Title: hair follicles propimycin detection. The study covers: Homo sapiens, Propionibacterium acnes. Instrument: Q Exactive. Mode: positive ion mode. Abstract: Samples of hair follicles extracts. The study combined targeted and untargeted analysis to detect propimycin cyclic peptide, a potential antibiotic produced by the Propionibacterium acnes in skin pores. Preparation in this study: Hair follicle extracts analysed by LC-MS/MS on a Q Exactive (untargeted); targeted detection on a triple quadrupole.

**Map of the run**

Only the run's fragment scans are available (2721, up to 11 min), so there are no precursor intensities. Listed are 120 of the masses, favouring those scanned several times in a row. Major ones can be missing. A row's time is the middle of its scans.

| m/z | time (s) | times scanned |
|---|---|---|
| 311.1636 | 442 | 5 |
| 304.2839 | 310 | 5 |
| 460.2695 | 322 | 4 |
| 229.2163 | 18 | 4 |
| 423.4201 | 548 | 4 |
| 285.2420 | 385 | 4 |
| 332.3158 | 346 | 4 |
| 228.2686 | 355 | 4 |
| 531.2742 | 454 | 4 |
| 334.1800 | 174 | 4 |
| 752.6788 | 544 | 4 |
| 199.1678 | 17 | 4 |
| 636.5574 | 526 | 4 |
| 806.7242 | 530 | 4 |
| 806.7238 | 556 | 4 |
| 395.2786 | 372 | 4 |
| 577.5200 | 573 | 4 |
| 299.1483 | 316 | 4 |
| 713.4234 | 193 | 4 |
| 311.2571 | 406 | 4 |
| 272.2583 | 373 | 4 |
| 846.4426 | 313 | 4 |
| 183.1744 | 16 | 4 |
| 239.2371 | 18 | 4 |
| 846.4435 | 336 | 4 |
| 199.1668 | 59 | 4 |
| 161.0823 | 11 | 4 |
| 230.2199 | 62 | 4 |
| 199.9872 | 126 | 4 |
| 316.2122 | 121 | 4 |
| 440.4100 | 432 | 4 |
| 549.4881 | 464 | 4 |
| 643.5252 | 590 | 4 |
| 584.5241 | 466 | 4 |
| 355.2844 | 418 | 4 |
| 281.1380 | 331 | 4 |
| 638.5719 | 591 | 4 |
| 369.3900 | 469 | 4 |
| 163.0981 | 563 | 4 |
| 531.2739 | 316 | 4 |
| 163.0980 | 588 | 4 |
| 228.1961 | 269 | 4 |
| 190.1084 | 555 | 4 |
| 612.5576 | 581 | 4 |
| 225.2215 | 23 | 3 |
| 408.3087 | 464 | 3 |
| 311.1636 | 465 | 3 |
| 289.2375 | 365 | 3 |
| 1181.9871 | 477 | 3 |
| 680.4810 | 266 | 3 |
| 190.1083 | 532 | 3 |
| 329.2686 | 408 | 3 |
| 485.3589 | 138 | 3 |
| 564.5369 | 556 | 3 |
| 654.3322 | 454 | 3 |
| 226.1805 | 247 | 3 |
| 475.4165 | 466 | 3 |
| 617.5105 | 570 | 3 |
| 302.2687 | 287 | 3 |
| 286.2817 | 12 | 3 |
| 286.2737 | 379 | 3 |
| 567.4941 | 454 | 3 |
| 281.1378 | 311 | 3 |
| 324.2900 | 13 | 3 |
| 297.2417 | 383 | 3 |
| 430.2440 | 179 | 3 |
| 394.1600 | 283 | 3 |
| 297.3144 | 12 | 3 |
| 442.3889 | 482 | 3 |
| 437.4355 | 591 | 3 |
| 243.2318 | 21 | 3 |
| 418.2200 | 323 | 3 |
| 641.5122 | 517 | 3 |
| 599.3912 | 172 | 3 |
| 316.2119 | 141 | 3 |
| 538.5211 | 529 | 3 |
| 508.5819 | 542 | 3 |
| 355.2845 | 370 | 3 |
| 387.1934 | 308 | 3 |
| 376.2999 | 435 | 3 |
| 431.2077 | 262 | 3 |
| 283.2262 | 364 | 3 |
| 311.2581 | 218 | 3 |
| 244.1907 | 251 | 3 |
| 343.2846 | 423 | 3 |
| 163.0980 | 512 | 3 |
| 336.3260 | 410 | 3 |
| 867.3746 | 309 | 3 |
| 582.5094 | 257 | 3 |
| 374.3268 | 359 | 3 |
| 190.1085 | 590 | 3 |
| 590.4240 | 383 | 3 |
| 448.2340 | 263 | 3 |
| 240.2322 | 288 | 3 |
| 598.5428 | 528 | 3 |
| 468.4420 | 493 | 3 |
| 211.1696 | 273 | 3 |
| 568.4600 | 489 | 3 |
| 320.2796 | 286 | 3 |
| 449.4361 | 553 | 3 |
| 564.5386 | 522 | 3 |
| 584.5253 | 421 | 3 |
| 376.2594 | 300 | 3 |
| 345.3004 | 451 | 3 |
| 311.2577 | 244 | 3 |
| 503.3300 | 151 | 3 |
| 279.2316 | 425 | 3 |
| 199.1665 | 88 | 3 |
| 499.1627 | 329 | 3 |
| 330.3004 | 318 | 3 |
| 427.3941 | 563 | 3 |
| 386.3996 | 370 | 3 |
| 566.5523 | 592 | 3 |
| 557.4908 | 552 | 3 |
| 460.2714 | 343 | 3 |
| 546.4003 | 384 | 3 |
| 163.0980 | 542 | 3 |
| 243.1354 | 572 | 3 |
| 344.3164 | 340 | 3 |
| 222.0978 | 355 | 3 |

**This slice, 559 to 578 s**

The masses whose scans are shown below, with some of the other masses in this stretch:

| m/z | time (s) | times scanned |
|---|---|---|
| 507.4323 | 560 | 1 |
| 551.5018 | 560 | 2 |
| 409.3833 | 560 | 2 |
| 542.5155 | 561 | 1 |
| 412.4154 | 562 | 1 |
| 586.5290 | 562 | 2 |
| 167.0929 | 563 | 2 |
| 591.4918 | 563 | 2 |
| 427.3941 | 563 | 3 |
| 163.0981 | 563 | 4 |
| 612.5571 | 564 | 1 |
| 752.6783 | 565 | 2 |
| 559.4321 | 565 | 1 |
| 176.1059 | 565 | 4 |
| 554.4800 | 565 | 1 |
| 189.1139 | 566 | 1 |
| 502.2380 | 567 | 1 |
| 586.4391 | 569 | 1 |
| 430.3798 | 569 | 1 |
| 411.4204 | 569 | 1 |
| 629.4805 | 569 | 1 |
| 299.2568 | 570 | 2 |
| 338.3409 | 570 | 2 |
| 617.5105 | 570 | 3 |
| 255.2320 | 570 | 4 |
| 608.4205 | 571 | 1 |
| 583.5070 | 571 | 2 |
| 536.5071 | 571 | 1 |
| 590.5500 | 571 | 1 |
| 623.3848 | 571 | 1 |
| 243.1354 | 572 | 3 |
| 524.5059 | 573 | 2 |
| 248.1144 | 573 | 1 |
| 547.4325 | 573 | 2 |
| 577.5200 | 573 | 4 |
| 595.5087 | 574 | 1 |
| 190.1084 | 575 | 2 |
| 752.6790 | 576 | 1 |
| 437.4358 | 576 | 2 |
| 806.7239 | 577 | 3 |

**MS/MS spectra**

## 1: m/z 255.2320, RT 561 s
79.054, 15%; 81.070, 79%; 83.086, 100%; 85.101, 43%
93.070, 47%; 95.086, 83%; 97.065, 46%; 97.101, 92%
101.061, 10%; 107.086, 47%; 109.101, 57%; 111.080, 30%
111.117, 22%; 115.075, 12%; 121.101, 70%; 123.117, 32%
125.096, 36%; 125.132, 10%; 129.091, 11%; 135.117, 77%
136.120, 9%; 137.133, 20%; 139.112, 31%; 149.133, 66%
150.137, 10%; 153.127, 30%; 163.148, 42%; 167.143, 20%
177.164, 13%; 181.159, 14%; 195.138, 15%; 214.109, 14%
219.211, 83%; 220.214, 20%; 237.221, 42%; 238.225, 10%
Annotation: The ion is C16H31O2+. Class: Fatty Acyls.
Fragment ions:
m/z 237.221 C16H29O+ (H2O lost)
m/z 219.211 C16H27+ (2 H2O lost)
m/z 181.159 C12H21O+ (C4H10O lost)
m/z 177.164 C13H21+
m/z 167.143 C11H19O+ (C5H12O lost)
m/z 153.127 C10H17O+ (C6H14O lost)
m/z 139.112 C9H15O+ (C7H16O lost)
m/z 137.133 C10H17+ (C6H14O2 lost)
m/z 129.091 C7H13O2+ (C9H18 lost)
m/z 125.132 C9H17+ (C7H14O2 lost)
m/z 125.096 C8H13O+ (C8H18O lost)
m/z 115.075 C6H11O2+ (C10H20 lost)
m/z 111.117 C8H15+ (C8H16O2 lost)
m/z 111.080 C7H11O+ (C9H20O lost)
m/z 109.101 C8H13+ (C8H18O2 lost)
m/z 107.086 C8H11+
m/z 101.061 C5H9O2+ (C11H22 lost)
m/z 97.101 C7H13+ (C9H18O2 lost)
m/z 97.065 C6H9O+ (C10H22O lost)
m/z 95.086 C7H11+ (C9H20O2 lost)
m/z 93.070 C7H9+
m/z 85.101 C6H13+ (C10H18O2 lost)
m/z 83.086 C6H11+ (C10H20O2 lost)
m/z 81.070 C6H9+ (C10H22O2 lost)
m/z 79.054 C6H7+

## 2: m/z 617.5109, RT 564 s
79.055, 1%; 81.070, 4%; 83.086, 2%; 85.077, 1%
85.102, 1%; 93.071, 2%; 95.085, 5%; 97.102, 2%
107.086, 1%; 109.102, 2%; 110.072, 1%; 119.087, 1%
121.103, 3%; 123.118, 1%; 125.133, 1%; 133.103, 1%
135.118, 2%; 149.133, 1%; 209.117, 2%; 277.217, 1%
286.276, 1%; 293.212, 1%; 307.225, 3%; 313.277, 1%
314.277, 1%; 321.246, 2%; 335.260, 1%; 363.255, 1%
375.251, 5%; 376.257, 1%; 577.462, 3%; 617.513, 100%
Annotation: Ion formula probably C37H70NaO5+.
Fragment ions:
m/z 617.513 C37H70NaO5+ precursor
m/z 375.251 C21H36NaO4+
m/z 307.225 C17H32NaO3+
m/z 293.212 C18H29O3+
m/z 277.217 C18H29O2+
m/z 209.117 C12H17O3+
m/z 125.133 C9H17+
m/z 107.086 C8H11+
m/z 95.085 C7H11+
m/z 85.102 C6H13+
m/z 83.086 C6H11+
m/z 81.070 C6H9+
m/z 79.055 C6H7+

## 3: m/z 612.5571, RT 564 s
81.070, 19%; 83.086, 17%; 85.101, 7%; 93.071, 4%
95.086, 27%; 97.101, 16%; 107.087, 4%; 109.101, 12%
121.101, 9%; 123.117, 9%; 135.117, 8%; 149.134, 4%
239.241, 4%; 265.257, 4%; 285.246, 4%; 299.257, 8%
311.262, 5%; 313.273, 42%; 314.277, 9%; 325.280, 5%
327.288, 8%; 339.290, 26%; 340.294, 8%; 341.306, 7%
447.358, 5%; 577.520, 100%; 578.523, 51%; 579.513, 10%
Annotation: diacylglycerol; DG 16:0_18:1; C37H70O5; [M+NH4]+. Double-bond positions are not determined.
Fragment ions:
m/z 577.520 C37H69O4+ (H2O + NH3 lost)
m/z 341.306 C21H41O3+
m/z 339.290 C21H39O3+
m/z 327.288 C20H39O3+
m/z 313.273 C19H37O3+
m/z 299.257 C18H35O3+
m/z 109.101 C8H13+
m/z 97.101 C7H13+
m/z 95.086 C7H11+
m/z 85.101 C6H13+
m/z 83.086 C6H11+
m/z 81.070 C6H9+

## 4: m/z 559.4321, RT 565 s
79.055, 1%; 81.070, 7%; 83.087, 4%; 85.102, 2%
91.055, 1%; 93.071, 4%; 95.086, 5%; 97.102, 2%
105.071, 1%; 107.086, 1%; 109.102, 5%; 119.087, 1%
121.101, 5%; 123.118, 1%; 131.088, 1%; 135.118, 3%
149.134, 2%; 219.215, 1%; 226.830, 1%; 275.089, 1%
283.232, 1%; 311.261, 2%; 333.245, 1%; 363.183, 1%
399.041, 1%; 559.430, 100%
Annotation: Likely formula C33H60O5 ([M+Na]+, ion C33H60NaO5+). Class: Glycerolipids.
Fragment ions:
m/z 559.430 C33H60NaO5+ precursor
m/z 107.086 C8H11+
m/z 97.102 C7H13+
m/z 95.086 C7H11+
m/z 93.071 C7H9+
m/z 91.055 C7H7+
m/z 85.102 C6H13+
m/z 83.087 C6H11+
m/z 81.070 C6H9+
m/z 79.055 C6H7+

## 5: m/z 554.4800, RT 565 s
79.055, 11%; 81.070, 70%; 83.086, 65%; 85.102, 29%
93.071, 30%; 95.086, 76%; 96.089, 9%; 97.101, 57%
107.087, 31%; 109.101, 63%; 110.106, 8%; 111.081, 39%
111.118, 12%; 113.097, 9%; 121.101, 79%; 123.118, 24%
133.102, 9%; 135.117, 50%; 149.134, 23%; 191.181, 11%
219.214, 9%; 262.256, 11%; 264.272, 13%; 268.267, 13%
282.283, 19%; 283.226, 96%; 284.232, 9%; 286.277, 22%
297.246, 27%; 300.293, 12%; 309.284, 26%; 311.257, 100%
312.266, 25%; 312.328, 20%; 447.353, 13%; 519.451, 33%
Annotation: The ion is C33H64NO5+. Class: Glycerolipids.
Fragment ions:
m/z 312.328 C20H42NO+
m/z 311.257 C19H35O3+
m/z 297.246 C21H31N+•
m/z 283.226 C17H31O3+
m/z 191.181 C14H23+
m/z 133.102 C10H13+
m/z 111.118 C8H15+
m/z 111.081 C7H11O+
m/z 109.101 C8H13+
m/z 97.101 C7H13+
m/z 95.086 C7H11+
m/z 93.071 C7H9+
m/z 85.102 C6H13+
m/z 83.086 C6H11+
m/z 81.070 C6H9+
m/z 79.055 C6H7+

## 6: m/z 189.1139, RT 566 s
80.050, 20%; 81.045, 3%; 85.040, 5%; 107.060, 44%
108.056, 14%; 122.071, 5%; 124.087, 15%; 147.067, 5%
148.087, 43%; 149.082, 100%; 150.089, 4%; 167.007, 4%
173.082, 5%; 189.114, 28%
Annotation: Ion formula probably C10H13N4+.
Fragment ions:
m/z 189.114 C10H13N4+ precursor
m/z 173.082 C9H9N4+ (CH4 lost)
m/z 149.082 C7H9N4+ (C3H4 lost)
m/z 148.087 C8H10N3+ (C2H3N lost)
m/z 147.067 C7H7N4+ (C3H6 lost)
m/z 124.087 C6H10N3+ (C4H3N lost)
m/z 122.071 C6H8N3+ (C4H5N lost)
m/z 108.056 C5H6N3+ (C5H7N lost)
m/z 107.060 C6H7N2+ (C4H6N2 lost)
m/z 80.050 C5H6N+ (C5H7N3 lost)

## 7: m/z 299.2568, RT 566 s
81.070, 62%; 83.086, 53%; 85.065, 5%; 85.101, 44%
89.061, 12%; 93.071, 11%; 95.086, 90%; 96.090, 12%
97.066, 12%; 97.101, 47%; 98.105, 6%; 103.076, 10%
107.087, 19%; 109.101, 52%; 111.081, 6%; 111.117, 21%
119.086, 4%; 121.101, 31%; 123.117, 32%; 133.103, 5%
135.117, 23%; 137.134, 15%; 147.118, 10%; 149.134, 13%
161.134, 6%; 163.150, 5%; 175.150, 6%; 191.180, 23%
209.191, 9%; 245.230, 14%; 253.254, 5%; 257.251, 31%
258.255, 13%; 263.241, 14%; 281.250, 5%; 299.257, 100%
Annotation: Ion formula probably C18H35O3+.
Fragment ions:
m/z 299.257 C18H35O3+ precursor
m/z 119.086 C9H11+
m/z 111.117 C8H15+ (C10H20O3 lost)
m/z 111.081 C7H11O+ (C11H24O2 lost)
m/z 109.101 C8H13+ (C10H22O3 lost)
m/z 103.076 C5H11O2+ (C13H24O lost)
m/z 97.101 C7H13+
m/z 95.086 C7H11+
m/z 93.071 C7H9+
m/z 85.101 C6H13+
m/z 85.065 C5H9O+
m/z 83.086 C6H11+
m/z 81.070 C6H9+

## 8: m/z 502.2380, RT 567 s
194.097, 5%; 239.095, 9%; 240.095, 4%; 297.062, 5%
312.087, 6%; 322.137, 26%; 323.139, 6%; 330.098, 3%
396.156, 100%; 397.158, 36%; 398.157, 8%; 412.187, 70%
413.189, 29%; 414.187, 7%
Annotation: Formula C24H39N3O3Si3, ion [M+H]+. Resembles Drometrizole trisiloxane (Cc1cc(CC(C)C[Si](C)(O[Si](C)(C)C)O[Si](C)(C)C)c(O)c(-n2nc3ccccc3n2)c1) but not peak for peak; possibly an isomer.

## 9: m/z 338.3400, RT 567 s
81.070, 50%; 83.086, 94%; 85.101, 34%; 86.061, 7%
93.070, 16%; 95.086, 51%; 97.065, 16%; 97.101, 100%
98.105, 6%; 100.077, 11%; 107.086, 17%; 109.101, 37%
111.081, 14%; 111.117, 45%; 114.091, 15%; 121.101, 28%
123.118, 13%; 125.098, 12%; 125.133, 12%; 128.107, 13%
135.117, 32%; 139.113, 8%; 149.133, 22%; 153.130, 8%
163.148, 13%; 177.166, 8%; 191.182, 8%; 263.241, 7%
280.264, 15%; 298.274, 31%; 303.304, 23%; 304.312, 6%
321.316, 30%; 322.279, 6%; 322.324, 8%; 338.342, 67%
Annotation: Likely formula C22H43NO ([M+H]+, ion C22H44NO+). Class: Fatty Acyls.
Fragment ions:
m/z 338.342 C22H44NO+ precursor
m/z 321.316 C22H41O+ (NH3 lost)
m/z 303.304 C22H39+ (H2O + NH3 lost)
m/z 280.264 C18H34NO+ (C4H10 lost)
m/z 163.148 C12H19+
m/z 128.107 C7H14NO+
m/z 125.133 C9H17+
m/z 114.091 C6H12NO+
m/z 111.117 C8H15+
m/z 111.081 C7H11O+
m/z 109.101 C8H13+
m/z 107.086 C8H11+
m/z 100.077 C5H10NO+
m/z 97.101 C7H13+
m/z 97.065 C6H9O+
m/z 95.086 C7H11+
m/z 93.070 C7H9+
m/z 86.061 C4H8NO+
m/z 85.101 C6H13+
m/z 83.086 C6H11+
m/z 81.070 C6H9+

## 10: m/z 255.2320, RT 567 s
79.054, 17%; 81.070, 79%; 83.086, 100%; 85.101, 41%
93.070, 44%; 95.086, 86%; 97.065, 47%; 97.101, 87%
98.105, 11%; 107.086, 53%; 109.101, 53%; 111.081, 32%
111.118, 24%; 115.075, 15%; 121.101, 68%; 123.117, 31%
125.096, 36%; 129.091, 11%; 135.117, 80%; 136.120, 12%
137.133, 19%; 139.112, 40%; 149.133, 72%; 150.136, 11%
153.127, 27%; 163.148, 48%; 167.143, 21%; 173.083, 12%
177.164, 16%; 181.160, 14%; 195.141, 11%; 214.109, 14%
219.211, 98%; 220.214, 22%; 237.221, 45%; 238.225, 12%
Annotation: The ion is C16H31O2+. Class: Fatty Acyls.
Fragment ions:
m/z 237.221 C16H29O+ (H2O lost)
m/z 219.211 C16H27+ (2 H2O lost)
m/z 181.160 C12H21O+ (C4H10O lost)
m/z 177.164 C13H21+
m/z 167.143 C11H19O+ (C5H12O lost)
m/z 153.127 C10H17O+ (C6H14O lost)
m/z 139.112 C9H15O+ (C7H16O lost)
m/z 137.133 C10H17+ (C6H14O2 lost)
m/z 129.091 C7H13O2+ (C9H18 lost)
m/z 125.096 C8H13O+ (C8H18O lost)
m/z 115.075 C6H11O2+ (C10H20 lost)
m/z 111.081 C7H11O+ (C9H20O lost)
m/z 109.101 C8H13+ (C8H18O2 lost)
m/z 107.086 C8H11+
m/z 97.101 C7H13+ (C9H18O2 lost)
m/z 97.065 C6H9O+ (C10H22O lost)
m/z 95.086 C7H11+ (C9H20O2 lost)
m/z 93.070 C7H9+
m/z 85.101 C6H13+ (C10H18O2 lost)
m/z 83.086 C6H11+ (C10H20O2 lost)
m/z 81.070 C6H9+ (C10H22O2 lost)
m/z 79.054 C6H7+

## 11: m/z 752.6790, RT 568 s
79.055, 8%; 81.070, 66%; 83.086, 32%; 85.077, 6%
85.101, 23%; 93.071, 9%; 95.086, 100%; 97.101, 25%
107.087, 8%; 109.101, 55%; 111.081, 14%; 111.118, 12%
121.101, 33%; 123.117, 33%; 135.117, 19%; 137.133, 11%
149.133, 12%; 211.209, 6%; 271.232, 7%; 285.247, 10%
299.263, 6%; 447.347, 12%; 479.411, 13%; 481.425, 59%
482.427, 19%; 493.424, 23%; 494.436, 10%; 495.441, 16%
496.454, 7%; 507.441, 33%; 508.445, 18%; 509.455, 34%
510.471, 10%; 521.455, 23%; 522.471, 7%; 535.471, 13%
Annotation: Level 3: TG 43:1 | C46H86O6 | [M+NH4]+. Sum composition; the individual chains are not resolved.
Fragment ions:
m/z 535.471 C34H63O4+
m/z 521.455 C33H61O4+
m/z 509.455 C32H61O4+
m/z 507.441 C32H59O4+
m/z 495.441 C31H59O4+
m/z 493.424 C31H57O4+
m/z 481.425 C30H57O4+
m/z 479.411 C30H55O4+
m/z 137.133 C10H17+
m/z 111.081 C7H11O+
m/z 109.101 C8H13+
m/z 97.101 C7H13+
m/z 95.086 C7H11+
m/z 93.071 C7H9+
m/z 85.101 C6H13+
m/z 83.086 C6H11+
m/z 81.070 C6H9+
m/z 79.055 C6H7+

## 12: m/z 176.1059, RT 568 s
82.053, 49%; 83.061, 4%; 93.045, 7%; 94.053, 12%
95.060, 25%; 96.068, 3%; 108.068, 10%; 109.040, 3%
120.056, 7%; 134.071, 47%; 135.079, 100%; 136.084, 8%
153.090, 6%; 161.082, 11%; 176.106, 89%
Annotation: Fragments with one fitting formula: 120.056 C6H6N3+.

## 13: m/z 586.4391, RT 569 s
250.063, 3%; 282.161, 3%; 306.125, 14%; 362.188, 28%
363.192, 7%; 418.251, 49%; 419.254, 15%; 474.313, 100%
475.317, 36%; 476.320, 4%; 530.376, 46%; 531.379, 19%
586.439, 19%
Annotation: Likely formula C36H60NO3P ([M+H]+, ion C36H61NO3P+).
Fragment ions:
m/z 586.439 C36H61NO3P+ precursor
m/z 530.376 C32H53NO3P+ (C4H8 lost)
m/z 474.313 C28H45NO3P+ (C8H16 lost)
m/z 418.251 C24H37NO3P+ (C12H24 lost)
m/z 362.188 C20H29NO3P+
m/z 306.125 C16H21NO3P+
Candidates for C36H60NO3P [M+H]+, with the chance of each:
11% CCCCN(CCCC)P(=O)(Oc1ccc(C(C)(C)C)cc1C(C)(C)C)Oc1ccc(C(C)(C)C)cc1C(C)(C)C (in silico)
3% CC(C)(C)c1cc(C(C)(C)C)c(OP(N)(=O)Oc2c(C(C)(C)C)cc(C(C)(C)C)cc2C(C)(C)C)c(C(C)(C)C)c1 (in silico)
86% something else

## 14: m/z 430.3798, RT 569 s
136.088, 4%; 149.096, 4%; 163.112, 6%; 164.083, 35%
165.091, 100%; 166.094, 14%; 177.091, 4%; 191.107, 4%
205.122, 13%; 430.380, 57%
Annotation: Fragments with one fitting formula: 163.112 C11H15O+. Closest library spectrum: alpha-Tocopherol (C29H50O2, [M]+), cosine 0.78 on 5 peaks; too weak to name it.

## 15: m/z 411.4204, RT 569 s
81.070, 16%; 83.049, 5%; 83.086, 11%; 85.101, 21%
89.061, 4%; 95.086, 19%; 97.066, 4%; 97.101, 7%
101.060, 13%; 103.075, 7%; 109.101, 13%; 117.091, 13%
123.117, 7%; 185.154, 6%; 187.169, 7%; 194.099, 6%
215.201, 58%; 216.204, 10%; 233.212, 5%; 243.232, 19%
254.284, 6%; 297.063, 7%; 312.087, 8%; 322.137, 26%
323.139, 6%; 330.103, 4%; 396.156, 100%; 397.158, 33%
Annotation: Ion formula probably C27H55O2+.
Fragment ions:
m/z 243.232 C15H31O2+ (C12H24 lost)
m/z 215.201 C13H27O2+ (C14H28 lost)
m/z 187.169 C11H23O2+
m/z 185.154 C11H21O2+
m/z 117.091 C6H13O2+
m/z 109.101 C8H13+
m/z 103.075 C5H11O2+
m/z 101.060 C5H9O2+
m/z 97.101 C7H13+
m/z 95.086 C7H11+
m/z 85.101 C6H13+
m/z 83.086 C6H11+
m/z 83.049 C5H7O+
m/z 81.070 C6H9+
Candidates for C27H54O2 [M+H]+, with the chance of each:
6% tetradecyl 11-methyldodecanoate, CCCCCCCCCCCCCCOC(=O)CCCCCCCCCC(C)C
5% 12-methyltridecyl 11-methyldodecanoate, CC(C)CCCCCCCCCCCOC(=O)CCCCCCCCCC(C)C
89% something else

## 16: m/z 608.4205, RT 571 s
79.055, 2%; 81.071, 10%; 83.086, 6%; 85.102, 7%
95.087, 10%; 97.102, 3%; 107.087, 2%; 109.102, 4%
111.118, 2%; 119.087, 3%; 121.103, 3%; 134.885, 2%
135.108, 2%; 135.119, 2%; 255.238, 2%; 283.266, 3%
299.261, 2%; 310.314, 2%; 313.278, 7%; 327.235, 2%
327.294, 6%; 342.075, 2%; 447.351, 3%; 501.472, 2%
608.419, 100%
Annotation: Elutes with scan 13, and the two masses fit one molecule, C36H60NO3P, as [M+H]+ there and [M+Na]+ here. So this ion is probably C36H60NNaO3P+.
Fragment ions:
m/z 608.419 C36H60NNaO3P+ precursor
m/z 313.278 C22H35N+•
m/z 299.261 C21H33N+•
m/z 109.102 C8H13+
m/z 97.102 C7H13+
m/z 95.087 C7H11+
m/z 85.102 C6H13+
m/z 83.086 C6H11+
m/z 81.071 C6H9+
m/z 79.055 C6H7+

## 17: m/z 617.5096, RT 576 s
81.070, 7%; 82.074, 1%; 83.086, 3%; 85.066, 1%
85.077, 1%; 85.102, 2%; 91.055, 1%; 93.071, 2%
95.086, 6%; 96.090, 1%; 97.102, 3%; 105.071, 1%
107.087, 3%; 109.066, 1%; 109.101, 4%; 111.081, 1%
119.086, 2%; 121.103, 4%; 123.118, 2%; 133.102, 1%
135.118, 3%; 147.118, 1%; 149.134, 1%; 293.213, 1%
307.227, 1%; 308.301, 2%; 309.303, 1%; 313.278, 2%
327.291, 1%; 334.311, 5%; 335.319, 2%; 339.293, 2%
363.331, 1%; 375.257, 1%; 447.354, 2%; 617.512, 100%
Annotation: Ion formula probably C37H70NaO5+.
Fragment ions:
m/z 617.512 C37H70NaO5+ precursor
m/z 327.291 C20H39O3+
m/z 307.227 C19H31O3+
m/z 293.213 C18H29O3+
m/z 119.086 C9H11+
m/z 111.081 C7H11O+
m/z 109.101 C8H13+
m/z 109.066 C7H9O+
m/z 107.087 C8H11+
m/z 105.071 C8H9+
m/z 97.102 C7H13+
m/z 95.086 C7H11+
m/z 93.071 C7H9+
m/z 91.055 C7H7+
m/z 85.102 C6H13+
m/z 85.066 C5H9O+
m/z 83.086 C6H11+
m/z 81.070 C6H9+

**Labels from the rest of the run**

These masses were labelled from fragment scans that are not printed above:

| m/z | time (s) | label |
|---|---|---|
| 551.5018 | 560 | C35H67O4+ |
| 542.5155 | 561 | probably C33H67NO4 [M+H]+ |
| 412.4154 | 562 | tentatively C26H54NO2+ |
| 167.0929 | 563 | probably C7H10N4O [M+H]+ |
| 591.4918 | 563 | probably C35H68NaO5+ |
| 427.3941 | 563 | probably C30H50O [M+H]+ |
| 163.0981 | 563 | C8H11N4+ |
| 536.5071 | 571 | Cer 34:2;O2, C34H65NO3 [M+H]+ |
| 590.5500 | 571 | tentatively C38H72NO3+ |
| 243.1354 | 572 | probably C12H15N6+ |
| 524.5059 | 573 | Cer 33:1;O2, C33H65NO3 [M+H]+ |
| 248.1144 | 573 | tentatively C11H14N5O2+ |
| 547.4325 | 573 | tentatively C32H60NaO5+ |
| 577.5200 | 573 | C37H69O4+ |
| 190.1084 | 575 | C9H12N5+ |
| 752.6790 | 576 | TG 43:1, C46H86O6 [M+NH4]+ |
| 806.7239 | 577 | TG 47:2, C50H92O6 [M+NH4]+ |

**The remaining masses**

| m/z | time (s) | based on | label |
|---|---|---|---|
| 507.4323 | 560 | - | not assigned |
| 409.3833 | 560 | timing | probably [M+H-H2O]+ of the molecule that gives 427.3941 (C30H50O) |
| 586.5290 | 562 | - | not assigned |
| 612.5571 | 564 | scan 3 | DG 16:0_18:1, C37H70O5 [M+NH4]+ |
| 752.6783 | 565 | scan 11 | TG 43:1, C46H86O6 [M+NH4]+ |
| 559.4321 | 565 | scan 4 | probably C33H60O5 [M+Na]+ |
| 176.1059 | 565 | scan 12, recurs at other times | not assigned (perhaps background, or a peak's tail) |
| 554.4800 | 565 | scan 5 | C33H64NO5+ |
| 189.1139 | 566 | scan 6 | tentatively C10H13N4+ |
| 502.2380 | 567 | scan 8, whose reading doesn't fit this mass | not assigned |
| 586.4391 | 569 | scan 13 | probably C36H60NO3P [M+H]+ |
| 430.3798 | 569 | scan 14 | not assigned |
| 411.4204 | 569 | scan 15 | tentatively C27H55O2+ |
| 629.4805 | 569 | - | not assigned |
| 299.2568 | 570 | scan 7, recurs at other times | tentatively C18H35O3+ (perhaps background, or a peak's tail) |
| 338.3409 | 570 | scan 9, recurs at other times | probably C22H43NO [M+H]+ (perhaps background, or a peak's tail) |
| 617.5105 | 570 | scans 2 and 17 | tentatively C37H70NaO5+ |
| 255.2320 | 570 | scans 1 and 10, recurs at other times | C16H31O2+ (perhaps background, or a peak's tail) |
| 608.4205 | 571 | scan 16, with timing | probably [M+Na]+ of the molecule that gives 586.4391 (C36H60NO3P) |
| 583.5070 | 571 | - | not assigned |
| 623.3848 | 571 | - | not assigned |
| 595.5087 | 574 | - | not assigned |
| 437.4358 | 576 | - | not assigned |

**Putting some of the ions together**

- At 563 s, 2 masses probably come from one molecule, C30H50O: 427.3941 [M+H]+ and 409.3833 [M+H-H2O]+.
- At 569 s, 2 masses probably come from one molecule, C36H60NO3P: 586.4391 [M+H]+ and 608.4205 [M+Na]+.